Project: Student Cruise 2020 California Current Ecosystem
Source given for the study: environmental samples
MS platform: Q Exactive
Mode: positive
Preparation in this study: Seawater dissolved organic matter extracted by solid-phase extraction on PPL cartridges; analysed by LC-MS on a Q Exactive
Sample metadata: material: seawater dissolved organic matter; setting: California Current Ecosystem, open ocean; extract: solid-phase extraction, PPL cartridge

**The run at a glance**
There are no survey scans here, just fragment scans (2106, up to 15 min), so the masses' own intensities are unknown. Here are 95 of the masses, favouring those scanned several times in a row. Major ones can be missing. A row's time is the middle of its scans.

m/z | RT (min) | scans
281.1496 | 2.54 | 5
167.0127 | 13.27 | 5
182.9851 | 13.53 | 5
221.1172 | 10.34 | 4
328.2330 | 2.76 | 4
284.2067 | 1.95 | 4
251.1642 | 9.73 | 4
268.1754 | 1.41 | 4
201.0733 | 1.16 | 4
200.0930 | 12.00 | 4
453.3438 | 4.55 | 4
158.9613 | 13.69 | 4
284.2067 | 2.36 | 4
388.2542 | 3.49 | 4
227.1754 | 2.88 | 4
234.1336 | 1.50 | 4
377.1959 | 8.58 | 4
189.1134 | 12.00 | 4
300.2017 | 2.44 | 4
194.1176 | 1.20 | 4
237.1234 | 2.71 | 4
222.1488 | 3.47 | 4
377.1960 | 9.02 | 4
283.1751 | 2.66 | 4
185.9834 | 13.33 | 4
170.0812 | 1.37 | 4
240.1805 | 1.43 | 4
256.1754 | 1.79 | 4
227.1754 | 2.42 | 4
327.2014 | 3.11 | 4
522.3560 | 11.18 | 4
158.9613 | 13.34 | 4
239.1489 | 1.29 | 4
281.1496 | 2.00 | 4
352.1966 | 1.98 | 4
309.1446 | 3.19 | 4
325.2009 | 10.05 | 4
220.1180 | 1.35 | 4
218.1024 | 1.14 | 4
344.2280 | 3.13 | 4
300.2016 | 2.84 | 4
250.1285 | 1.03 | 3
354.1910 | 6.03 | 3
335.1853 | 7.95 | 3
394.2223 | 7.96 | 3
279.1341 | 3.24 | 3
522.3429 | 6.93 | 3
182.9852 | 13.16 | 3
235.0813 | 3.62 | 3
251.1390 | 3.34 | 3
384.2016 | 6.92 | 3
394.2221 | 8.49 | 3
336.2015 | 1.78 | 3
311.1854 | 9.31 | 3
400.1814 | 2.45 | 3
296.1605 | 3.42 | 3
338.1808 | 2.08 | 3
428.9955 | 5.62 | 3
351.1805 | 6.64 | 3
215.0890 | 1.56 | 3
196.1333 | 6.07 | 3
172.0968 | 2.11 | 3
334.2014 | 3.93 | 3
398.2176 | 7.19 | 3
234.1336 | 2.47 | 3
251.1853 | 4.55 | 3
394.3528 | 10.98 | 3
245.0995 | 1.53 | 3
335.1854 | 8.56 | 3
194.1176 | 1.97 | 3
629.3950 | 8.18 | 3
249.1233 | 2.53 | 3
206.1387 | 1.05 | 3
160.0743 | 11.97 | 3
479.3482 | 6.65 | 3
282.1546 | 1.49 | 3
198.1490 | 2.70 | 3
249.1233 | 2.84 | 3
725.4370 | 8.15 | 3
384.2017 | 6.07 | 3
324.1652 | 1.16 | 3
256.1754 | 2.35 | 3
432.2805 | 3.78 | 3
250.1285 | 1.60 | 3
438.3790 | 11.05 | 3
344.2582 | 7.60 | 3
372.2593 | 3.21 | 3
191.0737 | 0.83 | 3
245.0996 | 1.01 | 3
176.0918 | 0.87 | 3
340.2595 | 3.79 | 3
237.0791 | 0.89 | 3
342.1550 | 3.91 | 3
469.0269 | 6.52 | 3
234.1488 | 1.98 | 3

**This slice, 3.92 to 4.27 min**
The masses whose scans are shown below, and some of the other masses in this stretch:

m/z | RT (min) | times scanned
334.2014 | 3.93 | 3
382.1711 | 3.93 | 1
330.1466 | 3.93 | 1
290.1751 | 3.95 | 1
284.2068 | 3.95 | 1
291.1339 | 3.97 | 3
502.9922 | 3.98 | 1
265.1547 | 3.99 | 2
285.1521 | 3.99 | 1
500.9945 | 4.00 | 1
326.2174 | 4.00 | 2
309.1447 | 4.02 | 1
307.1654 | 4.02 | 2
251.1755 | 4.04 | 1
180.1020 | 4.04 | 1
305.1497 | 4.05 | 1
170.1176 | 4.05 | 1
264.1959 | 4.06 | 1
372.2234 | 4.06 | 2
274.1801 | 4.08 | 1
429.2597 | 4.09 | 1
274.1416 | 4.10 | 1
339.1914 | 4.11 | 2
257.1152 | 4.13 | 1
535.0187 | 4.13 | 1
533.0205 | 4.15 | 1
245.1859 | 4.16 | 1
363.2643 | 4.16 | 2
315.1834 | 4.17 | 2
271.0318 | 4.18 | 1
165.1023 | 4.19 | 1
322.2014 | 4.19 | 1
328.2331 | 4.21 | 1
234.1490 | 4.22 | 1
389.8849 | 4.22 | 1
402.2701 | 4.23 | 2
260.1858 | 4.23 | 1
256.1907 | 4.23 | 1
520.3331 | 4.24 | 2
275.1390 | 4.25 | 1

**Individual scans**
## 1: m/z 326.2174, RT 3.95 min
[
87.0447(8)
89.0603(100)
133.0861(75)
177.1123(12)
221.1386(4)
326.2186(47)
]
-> C14H32NO7+; most likely C14H28O7 as [M+NH4]+. No structure assigned. Confidence 0.92.
Assigned peaks: 87.0447 C4H7O2+; 89.0603 C4H9O2+; 177.1123 C8H17O4+; 221.1386 C10H21O5+; 326.2186 precursor
Structure candidates, most likely first: 21-Crown-7, C1COCCOCCOCCOCCOCCOCCO1 as [M+NH4]+ 0.45; C=COCCOCCOCCOCCOCCOCCO as [M+NH4]+ 0.12; 2-methyl-1,3,6,9,12,15,18-heptaoxacycloicosane, CC1OCCOCCOCCOCCOCCOCCO1 as [M+NH4]+ 0.07; NCCOCCOCCOCCOCCOCCOCCO as [M+H]+ 0.03; not listed 0.33

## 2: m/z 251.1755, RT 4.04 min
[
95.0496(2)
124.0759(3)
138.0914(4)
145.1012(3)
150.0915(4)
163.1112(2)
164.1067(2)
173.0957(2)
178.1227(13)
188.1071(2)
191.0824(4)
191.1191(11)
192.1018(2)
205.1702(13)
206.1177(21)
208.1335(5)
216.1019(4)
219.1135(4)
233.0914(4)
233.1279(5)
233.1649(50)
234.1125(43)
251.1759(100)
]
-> C14H23N2O2+; most likely C14H22N2O2 as [M+H]+. No structure assigned. Confidence 0.95.
Assigned peaks: 95.0496 C6H7O+; 124.0759 C7H10NO+; 138.0914 C8H12NO+; 145.1012 C11H13+; 150.0915 C9H12NO+; 163.1112 C11H15O+ loss of C3H8N2O; 164.1067 C10H14NO+ loss of C4H9NO; 173.0957 C12H13O+; 178.1227 C11H16NO+ loss of C3H7NO; 188.1071 C12H14NO+; 191.1191 C11H15N2O+ loss of C3H8O; 192.1018 C11H14NO2+ loss of C3H9N; 205.1702 C13H21N2+ loss of CH2O2; 206.1177 C12H16NO2+ loss of C2H7N; 208.1335 C12H18NO2+ loss of C2H5N; 233.1649 C14H21N2O+ loss of H2O; 251.1759 precursor

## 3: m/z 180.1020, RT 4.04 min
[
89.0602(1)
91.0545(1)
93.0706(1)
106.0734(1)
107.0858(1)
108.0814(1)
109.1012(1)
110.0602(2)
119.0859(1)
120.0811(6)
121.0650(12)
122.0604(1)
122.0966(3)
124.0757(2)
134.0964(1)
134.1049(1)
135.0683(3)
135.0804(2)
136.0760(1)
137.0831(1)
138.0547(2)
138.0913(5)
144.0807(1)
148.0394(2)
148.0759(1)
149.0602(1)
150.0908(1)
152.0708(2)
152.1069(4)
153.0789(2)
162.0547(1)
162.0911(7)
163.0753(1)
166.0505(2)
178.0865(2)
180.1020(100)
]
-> The ion is C10H14NO2+. Confidence 0.99.
Assigned peaks: 91.0545 C7H7+ loss of C3H7NO2; 93.0706 C7H9+ loss of C3H5NO2; 107.0858 C8H11+ loss of C2H3NO2; 108.0814 C7H10N+ loss of C3H4O2; 109.1012 C8H13+ loss of C2HNO2; 110.0602 C6H8NO+ loss of C4H6O; 119.0859 C9H11+ loss of CH3NO2; 120.0811 C8H10N+ loss of C2H4O2; 121.0650 C8H9O+ loss of C2H5NO; 122.0604 C7H8NO+ loss of C3H6O; 122.0966 C8H12N+ loss of C2H2O2; 124.0757 C7H10NO+ loss of C3H4O; 134.0964 C9H12N+ loss of CH2O2; 135.0683 C8H9NO+•; 135.0804 C9H11O+ loss of CH3NO; 136.0760 C8H10NO+ loss of C2H4O; 138.0547 C7H8NO2+ loss of C3H6; 138.0913 C8H12NO+ loss of C2H2O; 144.0807 C10H10N+ loss of 2 H2O; 148.0759 C9H10NO+ loss of CH4O; 149.0602 C9H9O2+ loss of CH5N; 150.0908 C9H12NO+ loss of CH2O; 152.0708 C8H10NO2+ loss of C2H4; 152.1069 C9H14NO+ loss of CO; 153.0789 C8H11NO2+•; 162.0911 C10H12NO+ loss of H2O; 163.0753 C10H11O2+ loss of NH3; 180.1020 precursor

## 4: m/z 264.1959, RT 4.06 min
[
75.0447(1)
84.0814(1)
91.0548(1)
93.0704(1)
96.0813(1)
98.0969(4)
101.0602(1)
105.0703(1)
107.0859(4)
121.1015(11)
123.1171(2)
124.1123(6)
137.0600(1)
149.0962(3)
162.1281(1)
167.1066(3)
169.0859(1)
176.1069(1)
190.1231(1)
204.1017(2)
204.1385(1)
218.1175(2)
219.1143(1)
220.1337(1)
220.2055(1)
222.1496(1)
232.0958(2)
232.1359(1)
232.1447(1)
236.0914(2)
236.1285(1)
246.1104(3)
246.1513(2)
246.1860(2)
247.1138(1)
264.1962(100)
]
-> The ion is C16H26NO2+. Confidence 1.00.
Assigned peaks: 75.0447 C3H7O2+; 84.0814 C5H10N+; 91.0548 C7H7+; 93.0704 C7H9+; 96.0813 C6H10N+; 98.0969 C6H12N+; 101.0602 C5H9O2+; 105.0703 C8H9+; 107.0859 C8H11+; 121.1015 C9H13+; 123.1171 C9H15+; 124.1123 C8H14N+; 137.0600 C8H9O2+; 149.0962 C10H13O+; 162.1281 C11H16N+; 167.1066 C10H15O2+ loss of C6H11N; 176.1069 C11H14NO+ loss of C5H12O; 190.1231 C12H16NO+ loss of C4H10O; 204.1385 C13H18NO+ loss of C3H8O; 220.1337 C13H18NO2+ loss of C3H8; 222.1496 C13H20NO2+ loss of C3H6; 246.1860 C16H24NO+ loss of H2O; 264.1962 precursor

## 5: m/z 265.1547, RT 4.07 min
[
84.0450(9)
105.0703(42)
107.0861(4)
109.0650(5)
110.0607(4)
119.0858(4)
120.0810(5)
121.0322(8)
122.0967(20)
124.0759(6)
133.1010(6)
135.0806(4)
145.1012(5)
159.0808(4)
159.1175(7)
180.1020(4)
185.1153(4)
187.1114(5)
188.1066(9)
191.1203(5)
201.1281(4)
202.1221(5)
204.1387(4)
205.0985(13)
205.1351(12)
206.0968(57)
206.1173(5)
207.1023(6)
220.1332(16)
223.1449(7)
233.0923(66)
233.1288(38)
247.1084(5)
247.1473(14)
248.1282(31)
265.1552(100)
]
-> C14H21N2O3+; most likely C14H20N2O3 as [M+H]+. No structure assigned. Confidence 0.86.
Assigned peaks: 84.0450 C4H6NO+; 105.0703 C8H9+; 107.0861 C8H11+; 109.0650 C7H9O+; 110.0607 C6H8NO+; 119.0858 C9H11+; 120.0810 C8H10N+; 122.0967 C8H12N+; 124.0759 C7H10NO+; 135.0806 C9H11O+; 145.1012 C11H13+; 159.0808 C11H11O+; 159.1175 C12H15+; 180.1020 C10H14NO2+ loss of C4H7NO; 187.1114 C13H15O+ loss of CH6N2O2; 188.1066 C12H14NO+ loss of C2H7NO2; 204.1387 C13H18NO+ loss of CH3NO2; 205.0985 C11H13N2O2+ loss of C3H8O; 205.1351 C12H17N2O+ loss of C2H4O2; 206.1173 C12H16NO2+ loss of C2H5NO; 220.1332 C13H18NO2+ loss of CH3NO; 223.1449 C12H19N2O2+ loss of C2H2O; 233.1288 C13H17N2O2+ loss of CH4O; 248.1282 C14H18NO3+ loss of NH3; 265.1552 precursor

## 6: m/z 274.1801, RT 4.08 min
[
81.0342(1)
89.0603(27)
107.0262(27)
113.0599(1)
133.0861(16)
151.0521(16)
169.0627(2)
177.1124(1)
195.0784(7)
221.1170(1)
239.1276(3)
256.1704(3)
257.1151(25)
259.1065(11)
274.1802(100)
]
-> Best ion formula, uncertain: C17H24NO2+.

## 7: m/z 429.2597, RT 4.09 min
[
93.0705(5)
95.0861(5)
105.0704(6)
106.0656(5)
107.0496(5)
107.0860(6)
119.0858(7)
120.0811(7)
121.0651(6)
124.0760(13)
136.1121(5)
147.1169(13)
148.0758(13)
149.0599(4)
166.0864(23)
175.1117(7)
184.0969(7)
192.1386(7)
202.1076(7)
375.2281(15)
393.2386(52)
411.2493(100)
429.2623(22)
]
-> C21H37N2O7+; most likely C21H36N2O7 as [M+H]+. No structure assigned. Confidence 0.98.
Assigned peaks: 93.0705 C7H9+; 95.0861 C7H11+; 105.0704 C8H9+; 106.0656 C7H8N+; 107.0496 C7H7O+; 107.0860 C8H11+; 119.0858 C9H11+; 120.0811 C8H10N+; 121.0651 C8H9O+; 124.0760 C7H10NO+; 136.1121 C9H14N+; 147.1169 C11H15+; 148.0758 C9H10NO+; 149.0599 C9H9O2+; 166.0864 C9H12NO2+; 175.1117 C12H15O+; 184.0969 C9H14NO3+; 192.1386 C12H18NO+; 202.1076 C9H16NO4+; 375.2281 C21H31N2O4+ loss of 3 H2O; 393.2386 C21H33N2O5+ loss of 2 H2O; 411.2493 C21H35N2O6+ loss of H2O; 429.2623 precursor

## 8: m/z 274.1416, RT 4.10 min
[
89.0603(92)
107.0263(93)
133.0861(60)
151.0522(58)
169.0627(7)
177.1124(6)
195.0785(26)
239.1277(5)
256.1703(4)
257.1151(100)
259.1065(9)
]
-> Likely 2-[2-[2-[2-(2-chloroethoxy)ethoxy]ethoxy]ethoxy]ethanol, OCCOCCOCCOCCOCCCl (C10H21ClO5, [M+NH4]+). Confidence 0.72. Likely class: Organooxygen compounds.
Assigned peaks: 89.0603 C4H9O2+ (*CCOCCO); 107.0263 C4H8ClO+ (*CCOCCCl); 169.0627 C6H14ClO3+ (*OCCOCCOCCCl); 177.1124 C8H17O4+ (*CCOCCOCCOCCO); 195.0785 C8H16ClO3+ (*CCOCCOCCOCCCl); 257.1151 C10H22ClO5+ loss of NH3
Structure candidates for C10H21ClO5 [M+NH4]+, most likely first: 2-[2-[2-[2-(2-chloroethoxy)ethoxy]ethoxy]ethoxy]ethanol, OCCOCCOCCOCCOCCCl 0.72; not listed 0.28

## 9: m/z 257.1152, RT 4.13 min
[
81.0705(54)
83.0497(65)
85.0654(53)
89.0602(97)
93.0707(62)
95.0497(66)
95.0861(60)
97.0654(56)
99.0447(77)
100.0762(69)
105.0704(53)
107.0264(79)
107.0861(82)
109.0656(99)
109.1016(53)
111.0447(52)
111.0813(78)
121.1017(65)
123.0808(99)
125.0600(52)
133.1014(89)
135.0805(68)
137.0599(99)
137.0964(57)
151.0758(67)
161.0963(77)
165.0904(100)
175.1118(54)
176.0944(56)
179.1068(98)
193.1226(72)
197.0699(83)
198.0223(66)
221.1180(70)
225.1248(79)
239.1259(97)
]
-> Elutes with scan 8, and together they fit one molecule, C10H21ClO5, as [M+NH4]+ there and [M+H]+ here. So this ion is probably C10H22ClO5+.
Assigned peaks: 81.0705 C6H9+; 83.0497 C5H7O+; 85.0654 C5H9O+; 89.0602 C4H9O2+; 93.0707 C7H9+; 95.0497 C6H7O+; 95.0861 C7H11+; 97.0654 C6H9O+; 99.0447 C5H7O2+; 105.0704 C8H9+; 107.0264 C4H8ClO+; 107.0861 C8H11+; 109.0656 C7H9O+; 109.1016 C8H13+; 111.0447 C6H7O2+; 111.0813 C7H11O+; 121.1017 C9H13+; 123.0808 C8H11O+; 125.0600 C7H9O2+; 135.0805 C9H11O+; 137.0964 C9H13O+

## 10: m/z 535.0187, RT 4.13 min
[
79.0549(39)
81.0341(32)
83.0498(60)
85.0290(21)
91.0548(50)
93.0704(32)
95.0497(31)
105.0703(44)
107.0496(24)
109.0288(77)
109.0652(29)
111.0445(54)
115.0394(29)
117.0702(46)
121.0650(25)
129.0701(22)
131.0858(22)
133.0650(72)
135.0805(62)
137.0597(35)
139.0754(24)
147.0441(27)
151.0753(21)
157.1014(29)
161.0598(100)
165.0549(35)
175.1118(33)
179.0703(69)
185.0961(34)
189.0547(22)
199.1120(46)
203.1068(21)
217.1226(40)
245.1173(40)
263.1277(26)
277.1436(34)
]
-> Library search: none. Candidate ion formulas, none certain: C22H17O12P2+, score 0.23. Low-mass fragments fit 157.1014 C12H13+, 135.0805 C9H11O+, 131.0858 C10H11+, 129.0701 C10H9+, 121.0650 C8H9O+, 117.0702 C9H9+, 115.0394 C5H7O3+, 111.0445 C6H7O2+, 109.0652 C7H9O+, 109.0288 C6H5O2+, 107.0496 C7H7O+, 105.0703 C8H9+, 95.0497 C6H7O+, 93.0704 C7H9+, 91.0548 C7H7+, 85.0290 C4H5O2+, 83.0498 C5H7O+, 81.0341 C5H5O+. Often a marker: 91.0548 (benzyl or tropylium); isomers are possible.

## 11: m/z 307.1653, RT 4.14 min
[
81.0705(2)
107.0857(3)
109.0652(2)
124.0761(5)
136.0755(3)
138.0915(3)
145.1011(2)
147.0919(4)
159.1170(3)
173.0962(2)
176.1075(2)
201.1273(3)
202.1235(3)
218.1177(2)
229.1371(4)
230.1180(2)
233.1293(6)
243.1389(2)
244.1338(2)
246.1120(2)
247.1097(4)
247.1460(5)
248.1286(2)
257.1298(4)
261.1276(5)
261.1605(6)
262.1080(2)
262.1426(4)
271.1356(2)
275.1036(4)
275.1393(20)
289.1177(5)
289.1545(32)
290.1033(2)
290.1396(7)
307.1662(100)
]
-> The ion is C16H23N2O4+. Confidence 0.97.
Assigned peaks: 81.0705 C6H9+; 107.0857 C8H11+; 109.0652 C7H9O+; 124.0761 C7H10NO+; 136.0755 C8H10NO+; 138.0915 C8H12NO+; 145.1011 C11H13+; 147.0919 C9H11N2+; 159.1170 C12H15+; 173.0962 C12H13O+; 176.1075 C11H14NO+; 201.1273 C14H17O+; 202.1235 C13H16NO+; 218.1177 C13H16NO2+ loss of C3H7NO2; 230.1180 C14H16NO2+ loss of C2H7NO2; 233.1293 C13H17N2O2+ loss of C3H6O2; 244.1338 C15H18NO2+ loss of CH5NO2; 248.1286 C14H18NO3+ loss of C2H5NO; 257.1298 C15H17N2O2+; 261.1605 C15H21N2O2+ loss of CH2O2; 262.1080 C14H16NO4+ loss of C2H7N; 275.1393 C15H19N2O3+ loss of CH4O; 289.1545 C16H21N2O3+ loss of H2O; 290.1396 C16H20NO4+ loss of NH3; 307.1662 precursor

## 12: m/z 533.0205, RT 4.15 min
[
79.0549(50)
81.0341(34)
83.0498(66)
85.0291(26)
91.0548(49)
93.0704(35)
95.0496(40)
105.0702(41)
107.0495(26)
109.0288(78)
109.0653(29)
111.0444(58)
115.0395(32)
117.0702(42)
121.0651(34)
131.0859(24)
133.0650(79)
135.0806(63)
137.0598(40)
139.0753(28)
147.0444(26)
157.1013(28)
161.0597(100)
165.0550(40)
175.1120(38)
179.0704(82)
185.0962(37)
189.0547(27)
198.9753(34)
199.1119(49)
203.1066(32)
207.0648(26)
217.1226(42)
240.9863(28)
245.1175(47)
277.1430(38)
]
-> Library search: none. Candidate ion formulas, none certain: C25H19BrNaO7+, score 0.21. Low-mass fragments fit 157.1013 C12H13+, 135.0806 C9H11O+, 131.0859 C10H11+, 121.0651 C8H9O+, 117.0702 C9H9+, 115.0395 C5H7O3+, 111.0444 C6H7O2+, 109.0653 C7H9O+, 109.0288 C6H5O2+, 107.0495 C7H7O+, 105.0702 C8H9+, 95.0496 C6H7O+, 93.0704 C7H9+, 91.0548 C7H7+, 85.0291 C4H5O2+, 83.0498 C5H7O+, 81.0341 C5H5O+, 79.0549 C6H7+. Often a marker: 91.0548 (benzyl or tropylium); isomers are possible.

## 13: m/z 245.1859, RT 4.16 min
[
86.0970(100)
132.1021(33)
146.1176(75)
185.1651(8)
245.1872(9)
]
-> C12H25N2O3+; most likely C12H24N2O3 as [M+H]+. No structure assigned. Confidence 0.96. Likely class: Carboxylic acids and derivatives.
Assigned peaks: 86.0970 C5H12N+; 132.1021 C6H14NO2+; 146.1176 C7H16NO2+ loss of C5H9NO; 185.1651 C10H21N2O+ loss of C2H4O2; 245.1872 precursor
Structure candidates for C12H24N2O3 [M+H]+, most likely first: COC(=O)C(CC(C)C)NC(=O)C(N)C(C)C 0.12; not listed 0.88

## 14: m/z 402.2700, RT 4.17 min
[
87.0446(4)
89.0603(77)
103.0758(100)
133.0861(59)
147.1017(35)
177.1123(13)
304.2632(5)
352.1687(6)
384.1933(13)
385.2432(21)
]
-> Likely COCCOCCOCCOCCOCCOCCOCCOCCO (C17H36O9, [M+NH4]+). Confidence 0.75.
Assigned peaks: 87.0446 C4H7O2+; 89.0603 C4H9O2+; 103.0758 C5H11O2+ (*CCOCCOC); 147.1017 C7H15O3+ (*CCOCCOCCOC); 177.1123 C8H17O4+; 385.2432 C17H37O9+ loss of NH3
Structure candidates for C17H36O9 [M+NH4]+, most likely first: COCCOCCOCCOCCOCCOCCOCCOCCO 0.75; not listed 0.25

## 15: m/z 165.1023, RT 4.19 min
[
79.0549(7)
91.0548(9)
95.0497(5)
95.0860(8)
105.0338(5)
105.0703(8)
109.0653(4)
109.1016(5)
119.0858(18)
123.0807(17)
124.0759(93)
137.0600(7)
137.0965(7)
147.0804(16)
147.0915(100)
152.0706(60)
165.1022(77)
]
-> The ion is C9H13N2O+. Confidence 1.00. Likely class: Pyridines and derivatives.
Assigned peaks: 79.0549 C6H7+ loss of C3H6N2O; 91.0548 C7H7+ loss of C2H6N2O; 95.0497 C6H7O+ loss of C3H6N2; 95.0860 C7H11+ loss of C2H2N2O; 105.0338 C7H5O+ loss of C2H8N2; 105.0703 C8H9+ loss of CH4N2O; 109.0653 C7H9O+ loss of C2H4N2; 109.1016 C8H13+ loss of CN2O; 123.0807 C8H11O+ loss of CH2N2; 124.0759 C7H10NO+ loss of C2H3N; 147.0915 C9H11N2+ loss of H2O; 165.1022 precursor

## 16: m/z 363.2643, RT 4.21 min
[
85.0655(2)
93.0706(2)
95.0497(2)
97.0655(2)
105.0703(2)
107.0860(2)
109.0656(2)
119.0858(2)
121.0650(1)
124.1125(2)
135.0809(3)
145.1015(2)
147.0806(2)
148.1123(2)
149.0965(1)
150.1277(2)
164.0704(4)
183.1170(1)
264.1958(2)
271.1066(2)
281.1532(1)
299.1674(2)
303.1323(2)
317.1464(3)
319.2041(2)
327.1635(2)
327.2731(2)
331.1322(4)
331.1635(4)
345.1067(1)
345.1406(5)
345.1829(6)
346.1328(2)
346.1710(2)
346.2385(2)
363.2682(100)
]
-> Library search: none. No confident formula. Precursor loses NH3 to 346.2385. Low-mass fragments fit 150.1277 C10H16N+, 149.0965 C10H13O+, 148.1123 C10H14N+, 145.1015 C11H13+, 135.0809 C9H11O+, 124.1125 C8H14N+, 121.0650 C8H9O+, 119.0858 C9H11+, 109.0656 C7H9O+, 107.0860 C8H11+, 105.0703 C8H9+, 97.0655 C6H9O+, 95.0497 C6H7O+, 93.0706 C7H9+, 85.0655 C5H9O+.

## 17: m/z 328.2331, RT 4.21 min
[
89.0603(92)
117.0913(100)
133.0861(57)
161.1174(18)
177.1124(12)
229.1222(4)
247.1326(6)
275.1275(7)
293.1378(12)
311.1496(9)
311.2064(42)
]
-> Likely CCOCCOCCOCCOCCOCCOCCO (C14H30O7, [M+NH4]+). Confidence 0.71. Likely class: Organooxygen compounds.
Assigned peaks: 89.0603 C4H9O2+; 117.0913 C6H13O2+ (*CCOCCOCC); 161.1174 C8H17O3+ (*CCOCCOCCOCC); 177.1124 C8H17O4+; 311.2064 C14H31O7+ loss of NH3
Structure candidates for C14H30O7 [M+NH4]+, most likely first: CCOCCOCCOCCOCCOCCOCCO 0.71; not listed 0.29

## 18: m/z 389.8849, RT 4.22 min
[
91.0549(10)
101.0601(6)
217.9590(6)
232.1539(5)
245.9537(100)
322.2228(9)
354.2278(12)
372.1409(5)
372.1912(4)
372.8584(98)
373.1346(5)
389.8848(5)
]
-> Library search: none. No confident formula. Precursor loses NH3 to 372.8584. Low-mass fragments fit 101.0601 C5H9O2+, 91.0549 C7H7+.

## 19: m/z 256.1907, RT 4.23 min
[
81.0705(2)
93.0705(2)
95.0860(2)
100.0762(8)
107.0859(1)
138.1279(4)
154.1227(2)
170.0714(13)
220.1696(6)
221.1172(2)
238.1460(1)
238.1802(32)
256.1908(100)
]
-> The ion is C14H26NO3+. Confidence 1.00.
Assigned peaks: 81.0705 C6H9+; 93.0705 C7H9+; 95.0860 C7H11+; 100.0762 C5H10NO+; 107.0859 C8H11+; 138.1279 C9H16N+; 154.1227 C9H16NO+; 220.1696 C14H22NO+ loss of 2 H2O; 238.1802 C14H24NO2+ loss of H2O; 256.1908 precursor

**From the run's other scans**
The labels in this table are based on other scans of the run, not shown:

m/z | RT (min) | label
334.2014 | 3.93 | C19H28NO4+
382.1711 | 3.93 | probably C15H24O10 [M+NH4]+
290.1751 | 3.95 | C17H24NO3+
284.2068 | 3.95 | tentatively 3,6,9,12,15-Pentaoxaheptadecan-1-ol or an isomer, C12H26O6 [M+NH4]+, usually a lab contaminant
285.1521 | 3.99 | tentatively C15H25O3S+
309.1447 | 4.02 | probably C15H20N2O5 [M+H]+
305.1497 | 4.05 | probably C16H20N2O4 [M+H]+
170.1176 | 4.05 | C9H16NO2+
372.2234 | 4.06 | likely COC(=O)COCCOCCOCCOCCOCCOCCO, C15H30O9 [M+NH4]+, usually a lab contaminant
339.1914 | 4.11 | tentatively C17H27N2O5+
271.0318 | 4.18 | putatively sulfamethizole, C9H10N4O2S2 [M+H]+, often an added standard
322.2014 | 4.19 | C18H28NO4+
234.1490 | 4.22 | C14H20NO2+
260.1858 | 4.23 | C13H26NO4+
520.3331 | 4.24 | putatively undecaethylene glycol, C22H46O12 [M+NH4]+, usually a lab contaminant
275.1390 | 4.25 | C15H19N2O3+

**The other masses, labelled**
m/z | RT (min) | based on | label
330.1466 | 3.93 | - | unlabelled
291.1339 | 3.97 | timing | probably [M+H-H2O]+ of the molecule that gives 309.1447 (C15H20N2O5)
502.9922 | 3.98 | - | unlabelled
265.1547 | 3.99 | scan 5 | probably C14H20N2O3 [M+H]+
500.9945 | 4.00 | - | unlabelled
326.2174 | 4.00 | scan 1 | probably C14H28O7 [M+NH4]+, in a PEG-type series, so probably a contaminant
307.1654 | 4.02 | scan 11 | C16H23N2O4+
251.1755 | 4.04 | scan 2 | probably C14H22N2O2 [M+H]+
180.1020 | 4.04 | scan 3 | C10H14NO2+
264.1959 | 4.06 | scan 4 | C16H26NO2+
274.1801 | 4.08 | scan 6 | tentatively C17H24NO2+
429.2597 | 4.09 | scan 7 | probably C21H36N2O7 [M+H]+
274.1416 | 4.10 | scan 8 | likely 2-[2-[2-[2-(2-chloroethoxy)ethoxy]ethoxy]ethoxy]ethanol, C10H21ClO5 [M+NH4]+, usually a lab contaminant
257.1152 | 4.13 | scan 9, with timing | probably [M+H]+ of the molecule that gives 274.1416 (C10H21ClO5), usually a lab contaminant
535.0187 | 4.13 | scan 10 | unlabelled
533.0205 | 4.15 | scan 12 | unlabelled
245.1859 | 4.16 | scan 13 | probably C12H24N2O3 [M+H]+
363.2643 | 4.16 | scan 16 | unlabelled
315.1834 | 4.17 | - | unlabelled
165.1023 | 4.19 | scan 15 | C9H13N2O+
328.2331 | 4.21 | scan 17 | likely CCOCCOCCOCCOCCOCCOCCO, C14H30O7 [M+NH4]+, usually a lab contaminant
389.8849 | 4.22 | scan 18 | unlabelled
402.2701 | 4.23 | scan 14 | likely COCCOCCOCCOCCOCCOCCOCCOCCO, C17H36O9 [M+NH4]+, usually a lab contaminant
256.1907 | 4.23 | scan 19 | C14H26NO3+

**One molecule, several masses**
- At 4.02 min, 2 masses probably come from one molecule, C15H20N2O5: 309.1447 [M+H]+ and 291.1339 [M+H-H2O]+.
- At 4.10 min, 2 masses probably come from one molecule, likely 2-[2-[2-[2-(2-chloroethoxy)ethoxy]ethoxy]ethoxy]ethanol (C10H21ClO5), usually a lab contaminant: 274.1416 [M+NH4]+ and 257.1152 [M+H]+.